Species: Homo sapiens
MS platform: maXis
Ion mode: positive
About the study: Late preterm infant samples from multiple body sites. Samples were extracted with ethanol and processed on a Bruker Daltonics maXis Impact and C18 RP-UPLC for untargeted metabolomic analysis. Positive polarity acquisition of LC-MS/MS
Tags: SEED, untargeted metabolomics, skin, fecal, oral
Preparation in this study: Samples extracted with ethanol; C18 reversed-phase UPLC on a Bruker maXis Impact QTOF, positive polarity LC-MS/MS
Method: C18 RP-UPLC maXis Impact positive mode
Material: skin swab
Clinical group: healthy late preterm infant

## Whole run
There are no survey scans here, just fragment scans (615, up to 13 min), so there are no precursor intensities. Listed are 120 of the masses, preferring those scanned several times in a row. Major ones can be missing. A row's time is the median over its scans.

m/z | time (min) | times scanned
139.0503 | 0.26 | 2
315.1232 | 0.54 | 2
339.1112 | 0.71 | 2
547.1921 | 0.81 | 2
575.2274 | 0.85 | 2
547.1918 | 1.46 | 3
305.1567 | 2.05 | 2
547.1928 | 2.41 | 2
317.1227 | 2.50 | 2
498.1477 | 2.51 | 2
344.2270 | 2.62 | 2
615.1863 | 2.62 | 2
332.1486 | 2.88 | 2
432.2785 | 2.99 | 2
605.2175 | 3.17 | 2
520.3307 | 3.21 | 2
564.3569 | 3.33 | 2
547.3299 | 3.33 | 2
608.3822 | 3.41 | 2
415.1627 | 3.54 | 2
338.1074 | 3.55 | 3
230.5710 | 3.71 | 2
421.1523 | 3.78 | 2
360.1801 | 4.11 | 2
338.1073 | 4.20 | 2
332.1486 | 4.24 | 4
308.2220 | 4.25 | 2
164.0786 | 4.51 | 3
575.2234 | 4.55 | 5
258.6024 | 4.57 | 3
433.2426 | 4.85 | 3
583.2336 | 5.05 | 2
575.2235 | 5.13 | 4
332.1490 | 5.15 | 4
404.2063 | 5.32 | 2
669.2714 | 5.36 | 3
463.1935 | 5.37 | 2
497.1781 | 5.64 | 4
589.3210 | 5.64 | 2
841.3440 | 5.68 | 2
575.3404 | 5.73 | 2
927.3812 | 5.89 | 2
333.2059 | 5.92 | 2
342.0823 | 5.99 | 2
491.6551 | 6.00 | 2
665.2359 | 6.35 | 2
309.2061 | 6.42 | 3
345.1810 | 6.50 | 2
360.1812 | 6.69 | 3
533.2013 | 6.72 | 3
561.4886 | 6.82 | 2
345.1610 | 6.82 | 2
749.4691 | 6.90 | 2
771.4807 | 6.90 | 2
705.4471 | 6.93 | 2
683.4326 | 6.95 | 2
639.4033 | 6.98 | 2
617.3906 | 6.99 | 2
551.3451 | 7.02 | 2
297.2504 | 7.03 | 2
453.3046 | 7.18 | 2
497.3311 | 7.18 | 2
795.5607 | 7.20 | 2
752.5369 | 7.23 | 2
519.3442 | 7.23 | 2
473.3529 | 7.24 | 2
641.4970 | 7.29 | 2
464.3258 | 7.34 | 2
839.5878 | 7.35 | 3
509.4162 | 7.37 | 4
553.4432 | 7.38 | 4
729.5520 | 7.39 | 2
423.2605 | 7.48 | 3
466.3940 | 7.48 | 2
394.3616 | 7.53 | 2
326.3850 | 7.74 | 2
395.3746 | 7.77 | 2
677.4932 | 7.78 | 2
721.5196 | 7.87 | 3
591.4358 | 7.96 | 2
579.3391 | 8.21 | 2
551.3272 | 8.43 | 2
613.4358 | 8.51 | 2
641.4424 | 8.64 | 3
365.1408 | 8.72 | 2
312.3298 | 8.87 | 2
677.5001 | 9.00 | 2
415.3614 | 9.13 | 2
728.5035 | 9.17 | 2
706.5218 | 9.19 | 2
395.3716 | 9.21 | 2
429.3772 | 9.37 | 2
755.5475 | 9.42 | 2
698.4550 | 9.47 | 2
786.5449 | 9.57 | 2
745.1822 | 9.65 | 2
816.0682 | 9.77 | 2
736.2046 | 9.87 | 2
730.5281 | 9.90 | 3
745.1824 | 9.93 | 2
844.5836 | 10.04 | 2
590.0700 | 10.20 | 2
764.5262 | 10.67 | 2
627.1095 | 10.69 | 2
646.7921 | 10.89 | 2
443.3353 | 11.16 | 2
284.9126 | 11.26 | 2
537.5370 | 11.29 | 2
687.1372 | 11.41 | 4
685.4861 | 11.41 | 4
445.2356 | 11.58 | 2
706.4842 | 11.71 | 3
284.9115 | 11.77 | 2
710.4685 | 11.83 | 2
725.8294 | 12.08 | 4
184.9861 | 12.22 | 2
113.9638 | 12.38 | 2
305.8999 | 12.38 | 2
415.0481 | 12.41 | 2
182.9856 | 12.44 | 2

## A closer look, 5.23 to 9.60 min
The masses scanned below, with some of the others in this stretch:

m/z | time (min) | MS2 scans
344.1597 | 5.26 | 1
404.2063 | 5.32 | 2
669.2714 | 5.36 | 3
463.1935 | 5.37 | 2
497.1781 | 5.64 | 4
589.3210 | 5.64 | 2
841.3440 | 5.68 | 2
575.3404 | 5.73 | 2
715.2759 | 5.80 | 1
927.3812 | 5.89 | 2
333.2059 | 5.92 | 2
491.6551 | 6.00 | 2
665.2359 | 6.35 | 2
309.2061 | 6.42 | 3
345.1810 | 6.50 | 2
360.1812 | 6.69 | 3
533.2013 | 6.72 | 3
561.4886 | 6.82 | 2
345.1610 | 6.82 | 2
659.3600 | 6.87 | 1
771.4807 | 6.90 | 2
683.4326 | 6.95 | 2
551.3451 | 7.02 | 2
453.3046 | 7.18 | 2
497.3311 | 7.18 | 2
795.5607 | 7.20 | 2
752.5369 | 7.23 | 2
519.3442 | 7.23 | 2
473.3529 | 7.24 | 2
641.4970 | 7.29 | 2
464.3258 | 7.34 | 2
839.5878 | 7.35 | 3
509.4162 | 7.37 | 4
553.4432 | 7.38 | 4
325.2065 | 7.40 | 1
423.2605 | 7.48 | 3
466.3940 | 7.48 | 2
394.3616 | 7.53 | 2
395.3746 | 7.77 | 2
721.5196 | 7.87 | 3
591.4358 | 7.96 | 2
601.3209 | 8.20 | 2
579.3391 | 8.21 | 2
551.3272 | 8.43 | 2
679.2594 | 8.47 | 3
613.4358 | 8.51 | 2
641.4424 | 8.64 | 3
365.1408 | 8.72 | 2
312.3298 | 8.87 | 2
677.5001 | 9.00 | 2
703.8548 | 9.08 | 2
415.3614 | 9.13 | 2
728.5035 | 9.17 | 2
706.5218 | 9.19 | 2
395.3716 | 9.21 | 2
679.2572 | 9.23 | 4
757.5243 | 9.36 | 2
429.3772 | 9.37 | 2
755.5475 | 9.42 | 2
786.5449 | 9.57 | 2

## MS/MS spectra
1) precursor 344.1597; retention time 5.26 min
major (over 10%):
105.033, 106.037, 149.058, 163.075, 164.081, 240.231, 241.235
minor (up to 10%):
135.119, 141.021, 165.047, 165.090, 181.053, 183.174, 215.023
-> Tentative composition C20H23O5+. What was isolated is the M+1 isotope of that ion. (p = 0.56)

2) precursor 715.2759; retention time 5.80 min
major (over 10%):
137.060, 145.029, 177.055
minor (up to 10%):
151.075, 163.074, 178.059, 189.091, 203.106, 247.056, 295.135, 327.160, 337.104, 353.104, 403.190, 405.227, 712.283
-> Likely COc1cc(C=CC(=O)OCC(Cc2ccc(O)c(OC)c2)C(COC(=O)C=Cc2ccc(O)c(OC)c2)Cc2ccc(O)c(OC)c2)ccc1O (C40H42O12, [M+H]+). (p = 0.72). Class: Dibenzylbutane lignans.
Structure candidates for C40H42O12 [M+H]+, most likely first:
  0.72 COc1cc(C=CC(=O)OCC(Cc2ccc(O)c(OC)c2)C(COC(=O)C=Cc2ccc(O)c(OC)c2)Cc2ccc(O)c(OC)c2)ccc1O
  0.04 COc1ccc(C=CC(=O)OCC(Cc2ccc(O)c(OC)c2)C(COC(=O)C=Cc2ccc(O)c(OC)c2)Cc2ccc(O)c(OC)c2)cc1O
  0.24 none of these
Annotated peaks:
  137.060 C8H9O2+ from *Cc1ccc(O)c(OC)c1
  145.029 C9H5O2+
  177.055 C10H9O3+ feruloyl acylium
  189.091 C12H13O2+

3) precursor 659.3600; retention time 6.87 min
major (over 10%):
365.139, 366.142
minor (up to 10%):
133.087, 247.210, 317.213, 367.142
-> Candidate ion formulas, none certain: C35H56NaO8S+, score 0.24. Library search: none.

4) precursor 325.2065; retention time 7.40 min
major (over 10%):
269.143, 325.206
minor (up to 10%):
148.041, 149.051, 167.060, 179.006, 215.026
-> Losses from the precursor: C4H8 to 269.143. Candidate ion formulas, none certain: C16H29N4OS+, score 0.35. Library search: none.

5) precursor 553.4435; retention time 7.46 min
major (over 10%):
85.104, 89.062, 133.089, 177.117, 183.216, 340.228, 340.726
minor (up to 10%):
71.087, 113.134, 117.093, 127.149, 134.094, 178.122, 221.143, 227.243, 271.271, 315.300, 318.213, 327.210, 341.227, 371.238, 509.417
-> Tentative composition C28H61N2O8+. This ion alone may not settle the call. Much of the strong signal is not assigned to this ion.

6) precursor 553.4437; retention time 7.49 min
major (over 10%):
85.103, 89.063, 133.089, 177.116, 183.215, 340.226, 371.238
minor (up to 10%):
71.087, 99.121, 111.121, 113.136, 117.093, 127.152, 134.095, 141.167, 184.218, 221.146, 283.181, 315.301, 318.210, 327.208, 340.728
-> Tentative composition C28H61N2O8+. This ion alone may not settle the call. (p = 0.89).
Annotated peaks:
  117.093 C6H13O2+
  315.301 C18H39N2O2+
  371.238 C15H35N2O8+

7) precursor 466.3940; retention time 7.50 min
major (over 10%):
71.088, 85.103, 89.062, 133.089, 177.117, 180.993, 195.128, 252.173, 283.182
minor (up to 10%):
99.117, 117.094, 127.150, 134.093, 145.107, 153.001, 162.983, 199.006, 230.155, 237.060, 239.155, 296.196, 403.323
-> Fragments with one fitting formula: 127.150 C9H19+, 85.103 C6H13+. Formula: undetermined. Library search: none.

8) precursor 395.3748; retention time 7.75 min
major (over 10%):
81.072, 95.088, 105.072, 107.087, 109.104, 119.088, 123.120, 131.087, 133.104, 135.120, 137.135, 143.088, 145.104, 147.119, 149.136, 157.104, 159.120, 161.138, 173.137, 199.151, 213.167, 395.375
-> Fragments with one fitting formula: 107.087 C8H11+, 81.072 C6H9+. Formula: undetermined. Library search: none.

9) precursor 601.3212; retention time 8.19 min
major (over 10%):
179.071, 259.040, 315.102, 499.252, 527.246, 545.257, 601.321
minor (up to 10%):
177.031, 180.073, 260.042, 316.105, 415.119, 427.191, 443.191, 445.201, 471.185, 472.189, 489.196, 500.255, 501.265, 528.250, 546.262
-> Losses from the precursor: C4H8 to 545.257. Candidate ion formulas, none certain: C28H50NaO12+, score 0.14. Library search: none.

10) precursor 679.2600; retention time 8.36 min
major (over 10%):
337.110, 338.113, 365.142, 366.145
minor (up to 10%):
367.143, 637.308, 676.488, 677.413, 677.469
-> Candidate ion formulas, none certain: C33H43O15+, score 0.37. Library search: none.

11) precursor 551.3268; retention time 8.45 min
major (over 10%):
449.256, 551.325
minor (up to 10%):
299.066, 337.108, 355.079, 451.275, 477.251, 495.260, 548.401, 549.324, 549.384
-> Tentative composition C33H44FN2O4+. This scan alone may not settle the call.

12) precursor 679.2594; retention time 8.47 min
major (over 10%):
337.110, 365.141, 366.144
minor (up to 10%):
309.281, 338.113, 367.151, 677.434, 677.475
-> Candidate ion formulas, none certain: C33H43O15+, score 0.35; C31H44NaO15+, score 0.10. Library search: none.

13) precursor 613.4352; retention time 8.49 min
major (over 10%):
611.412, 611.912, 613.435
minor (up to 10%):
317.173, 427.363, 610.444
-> Tentative composition C32H62NaO9+. This ion alone may not settle the call.

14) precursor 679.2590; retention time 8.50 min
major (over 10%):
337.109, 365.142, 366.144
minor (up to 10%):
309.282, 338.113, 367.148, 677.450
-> Candidate ion formulas, none certain: C33H43O15+, score 0.39; C31H44NaO15+, score 0.09. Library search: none.

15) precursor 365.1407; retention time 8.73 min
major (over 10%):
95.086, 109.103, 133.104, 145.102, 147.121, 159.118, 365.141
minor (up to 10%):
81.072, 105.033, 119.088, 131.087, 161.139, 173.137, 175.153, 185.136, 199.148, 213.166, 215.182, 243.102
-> Tentative composition C22H21O5+. (p = 0.68).
Annotated peaks:
  81.072 C6H9+
  95.086 C7H11+
  105.033 C7H5O+
  109.103 C8H13+
  131.087 C10H11+
  145.102 C11H13+
  159.118 C12H15+
  243.102 C15H15O3+
  365.141 C22H21O5+ (precursor)

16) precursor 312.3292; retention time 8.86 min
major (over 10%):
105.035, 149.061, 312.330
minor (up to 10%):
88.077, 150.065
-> The ion is C20H42NO+. This scan alone may not settle the call.

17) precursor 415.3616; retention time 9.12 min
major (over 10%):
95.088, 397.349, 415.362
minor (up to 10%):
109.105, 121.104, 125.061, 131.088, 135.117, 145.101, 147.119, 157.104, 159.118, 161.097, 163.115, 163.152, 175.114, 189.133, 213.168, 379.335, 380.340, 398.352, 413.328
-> Ion C28H47O2+, likely [M+H]+ of C28H46O2; structure open. (p = 0.90).
Structure candidates for C28H46O2 [M+H]+, most likely first:
  0.14 CC(C)C(C)CCC(C)C1CCC2C3C(C=O)=C4CC(O)CCC4(C)C3CCC12C
  0.08 7-Ketocampesterol, CC(C)C(C)CCC(C)C1CCC2C3C(=O)C=C4CC(O)CCC4(C)C3CCC12C
  0.05 CC(CCCC(C)(C)C)C1CCC2C3C(=O)C=C4CC(O)CCC4(C)C3CCC12C
  0.05 CCC(CCCC1CCC2C3C(=O)C=C4CC(O)CCC4(C)C3CCC12C)C(C)C
  0.68 none of these
Annotated peaks:
  125.061 C7H9O2+
  135.117 C10H15+
  145.101 C11H13+
  147.119 C11H15+
  159.118 C12H15+
  161.097 C11H13O+
  175.114 C12H15O+
  379.335 C28H43+ (loss of 2 H2O)
  397.349 C28H45O+ (loss of H2O)
  415.362 C28H47O2+ (precursor)

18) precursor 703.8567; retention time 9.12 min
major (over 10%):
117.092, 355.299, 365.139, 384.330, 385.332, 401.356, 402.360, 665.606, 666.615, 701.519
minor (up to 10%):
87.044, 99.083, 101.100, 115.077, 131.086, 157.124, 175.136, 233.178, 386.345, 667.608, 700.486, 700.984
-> Fragments with one fitting formula: 115.077 C6H11O2+, 87.044 C4H7O2+. Formula: undetermined. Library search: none.

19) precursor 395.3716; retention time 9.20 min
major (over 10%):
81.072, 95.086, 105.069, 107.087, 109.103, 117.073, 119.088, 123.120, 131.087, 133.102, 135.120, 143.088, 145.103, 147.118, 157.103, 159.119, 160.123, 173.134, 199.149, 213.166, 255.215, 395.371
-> Tentative composition C29H47+. This scan alone may not settle the call. (p = 0.85).
Structure candidates, most likely first:
  0.15 Ikshusterol, CCC(CCC(C)C1CCC2C3C(O)C=C4CC(O)CCC4(C)C3CCC12C)C(C)C as [M+H-2H2O]+
  0.04 Stigmast-4-ene-3,6-diol, CCC(CCC(C)C1CCC2C3CC(O)C4=CC(O)CCC4(C)C3CCC12C)C(C)C as [M+H-2H2O]+
  0.03 CCC(CCC(C)C1CCC2C3C=CC4=CC=CCC4(C)C3CCC12C)C(C)C as [M+H]+
  0.78 none of these
Annotated peaks:
  81.072 C6H9+
  95.086 C7H11+
  105.069 C8H9+
  107.087 C8H11+
  109.103 C8H13+
  131.087 C10H11+
  133.102 C10H13+
  143.088 C11H11+
  145.103 C11H13+
  147.118 C11H15+
  157.103 C12H13+
  159.119 C12H15+
  173.134 C13H17+
  199.149 C15H19+
  213.166 C16H21+
  395.371 C29H47+ (precursor)

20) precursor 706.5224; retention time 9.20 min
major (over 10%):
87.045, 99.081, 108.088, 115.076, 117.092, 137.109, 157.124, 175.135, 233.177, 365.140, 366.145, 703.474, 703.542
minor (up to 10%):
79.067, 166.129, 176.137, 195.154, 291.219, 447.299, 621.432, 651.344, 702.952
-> Fragments with one fitting formula: 157.124 C9H17O2+, 137.109 C8H13N2+, 87.045 C4H7O2+. Formula: undetermined. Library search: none.

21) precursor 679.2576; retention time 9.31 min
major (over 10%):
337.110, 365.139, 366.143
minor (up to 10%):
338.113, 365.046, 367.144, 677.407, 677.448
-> Candidate ion formulas, none certain: C33H43O15+, score 0.26; C31H44NaO15+, score 0.08. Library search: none.

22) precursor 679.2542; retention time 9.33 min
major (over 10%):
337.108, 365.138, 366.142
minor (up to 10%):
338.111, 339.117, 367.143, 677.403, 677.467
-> Candidate ion formulas, none certain: C40H39O10+, score 0.16. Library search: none.

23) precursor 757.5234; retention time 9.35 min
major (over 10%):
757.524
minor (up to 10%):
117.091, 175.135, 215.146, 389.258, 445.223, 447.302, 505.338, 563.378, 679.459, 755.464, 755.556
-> Tentative composition C42H75N2NaO6P+. This ion alone may not settle the call. (p = 0.77).
Annotated peaks:
  117.091 C6H13O2+
  215.146 C15H19O+
  445.223 C22H35N2NaO4P+
  757.524 C42H75N2NaO6P+ (precursor)

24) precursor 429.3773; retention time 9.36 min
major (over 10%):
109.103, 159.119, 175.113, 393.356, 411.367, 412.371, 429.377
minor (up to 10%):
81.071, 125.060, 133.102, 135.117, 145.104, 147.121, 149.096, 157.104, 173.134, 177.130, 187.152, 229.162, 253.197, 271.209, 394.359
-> Tentatively CCC(CCC(C)C1CCC2C3C(=O)C=C4CC(O)CCC4(C)C3CCC12C)C(C)C or a related isomer (C29H48O2, [M+H]+). (p = 0.51).
Structure candidates for C29H48O2 [M+H]+, most likely first:
  0.35 CCC(CCC(C)C1CCC2C3C(=O)C=C4CC(O)CCC4(C)C3CCC12C)C(C)C
  0.07 CCC(CCC(C)C1CCC2C3C(C=O)=C4CC(O)CCC4(C)C3CCC12C)C(C)C
  0.05 Stigmastane-3,6-dione, CCC(CCC(C)C1CCC2C3CC(=O)C4CC(=O)CCC4(C)C3CCC12C)C(C)C
  0.53 none of these
Annotated peaks:
  81.071 C6H9+
  109.103 C8H13+
  125.060 C7H9O2+
  133.102 C10H13+
  135.117 C10H15+
  149.096 C10H13O+
  173.134 C13H17+
  175.113 C12H15O+
  271.209 C19H27O+
  393.356 C29H45+ (loss of 2 H2O)
  411.367 C29H47O+ (loss of H2O)
  429.377 C29H49O2+ (precursor)

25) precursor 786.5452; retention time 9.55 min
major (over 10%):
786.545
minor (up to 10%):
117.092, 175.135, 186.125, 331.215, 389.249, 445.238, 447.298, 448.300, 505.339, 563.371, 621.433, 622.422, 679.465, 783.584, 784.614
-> Probably PC O-36:6, C44H78NO7P, as [M+Na]+. This ion alone may not settle the call. (p = 0.73).
Annotated peaks:
  117.092 C6H13O2+
  186.125 C11H17NNa+
  786.545 C44H78NNaO7P+ (precursor)

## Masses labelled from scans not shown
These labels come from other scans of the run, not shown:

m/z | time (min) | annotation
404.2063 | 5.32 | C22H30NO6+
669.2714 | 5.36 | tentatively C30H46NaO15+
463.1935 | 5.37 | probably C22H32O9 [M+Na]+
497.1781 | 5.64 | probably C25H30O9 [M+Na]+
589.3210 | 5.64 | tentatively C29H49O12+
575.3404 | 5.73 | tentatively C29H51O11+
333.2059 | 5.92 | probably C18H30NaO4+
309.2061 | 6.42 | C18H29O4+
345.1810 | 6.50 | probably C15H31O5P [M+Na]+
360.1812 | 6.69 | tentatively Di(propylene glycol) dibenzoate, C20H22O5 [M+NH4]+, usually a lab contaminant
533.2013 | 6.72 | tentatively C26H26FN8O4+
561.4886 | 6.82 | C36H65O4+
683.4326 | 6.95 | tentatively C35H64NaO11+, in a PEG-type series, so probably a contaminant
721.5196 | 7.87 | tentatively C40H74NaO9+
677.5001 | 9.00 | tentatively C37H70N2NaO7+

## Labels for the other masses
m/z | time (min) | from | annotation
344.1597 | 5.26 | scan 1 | perhaps an isotope peak of C20H23O5+
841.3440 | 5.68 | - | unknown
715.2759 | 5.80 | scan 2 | likely COc1cc(C=CC(=O)OCC(Cc2ccc(O)c(OC)c2)C(COC(=O)C=Cc2ccc(O)c(OC)c2)Cc2ccc(O)c(OC)c2)ccc1O, C40H42O12 [M+H]+
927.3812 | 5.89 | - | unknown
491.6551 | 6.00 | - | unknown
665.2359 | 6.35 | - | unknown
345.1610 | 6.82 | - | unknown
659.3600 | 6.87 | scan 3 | unknown
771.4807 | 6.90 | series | likely an ethoxylated polymer, one of a series 44.026 Da apart in neutral mass
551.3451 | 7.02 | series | likely an ethoxylated polymer, one of a series 44.026 Da apart in neutral mass
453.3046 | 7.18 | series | likely an ethoxylated polymer, one of a series 44.026 Da apart in neutral mass
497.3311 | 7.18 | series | likely an ethoxylated polymer, one of a series 44.026 Da apart in neutral mass
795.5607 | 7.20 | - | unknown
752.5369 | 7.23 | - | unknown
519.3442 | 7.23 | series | likely an ethoxylated polymer, one of a series 44.026 Da apart in neutral mass
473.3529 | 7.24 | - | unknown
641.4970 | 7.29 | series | likely an ethoxylated polymer, one of a series 44.026 Da apart in neutral mass
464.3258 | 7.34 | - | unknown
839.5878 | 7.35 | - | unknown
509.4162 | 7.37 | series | likely an ethoxylated polymer, one of a series 44.026 Da apart in neutral mass
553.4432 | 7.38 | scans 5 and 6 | tentatively C28H61N2O8+ (the spectrum may be mixed)
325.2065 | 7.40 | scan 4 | unknown
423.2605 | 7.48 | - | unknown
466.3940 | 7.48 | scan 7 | unknown
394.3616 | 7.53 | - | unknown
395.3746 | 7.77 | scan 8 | unknown
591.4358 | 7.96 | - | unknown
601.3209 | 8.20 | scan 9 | unknown
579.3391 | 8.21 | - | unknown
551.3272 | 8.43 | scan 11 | tentatively C33H44FN2O4+
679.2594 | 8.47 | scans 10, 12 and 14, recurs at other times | unknown (perhaps background, or a peak's tail)
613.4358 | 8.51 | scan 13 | tentatively C32H62NaO9+
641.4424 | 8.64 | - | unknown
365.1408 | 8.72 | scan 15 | tentatively C22H21O5+
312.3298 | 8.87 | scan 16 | probably C20H42NO+
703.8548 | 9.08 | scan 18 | unknown
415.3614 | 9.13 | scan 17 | probably C28H46O2 [M+H]+
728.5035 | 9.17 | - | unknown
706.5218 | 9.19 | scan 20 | unknown
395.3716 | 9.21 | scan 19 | tentatively C29H47+
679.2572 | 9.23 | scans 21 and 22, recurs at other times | unknown (perhaps background, or a peak's tail)
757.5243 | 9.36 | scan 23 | tentatively C42H75N2NaO6P+
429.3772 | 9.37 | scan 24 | tentatively CCC(CCC(C)C1CCC2C3C(=O)C=C4CC(O)CCC4(C)C3CCC12C)C(C)C or an isomer, C29H48O2 [M+H]+
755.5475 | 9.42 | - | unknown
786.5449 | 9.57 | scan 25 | likely PC O-36:6, C44H78NO7P [M+Na]+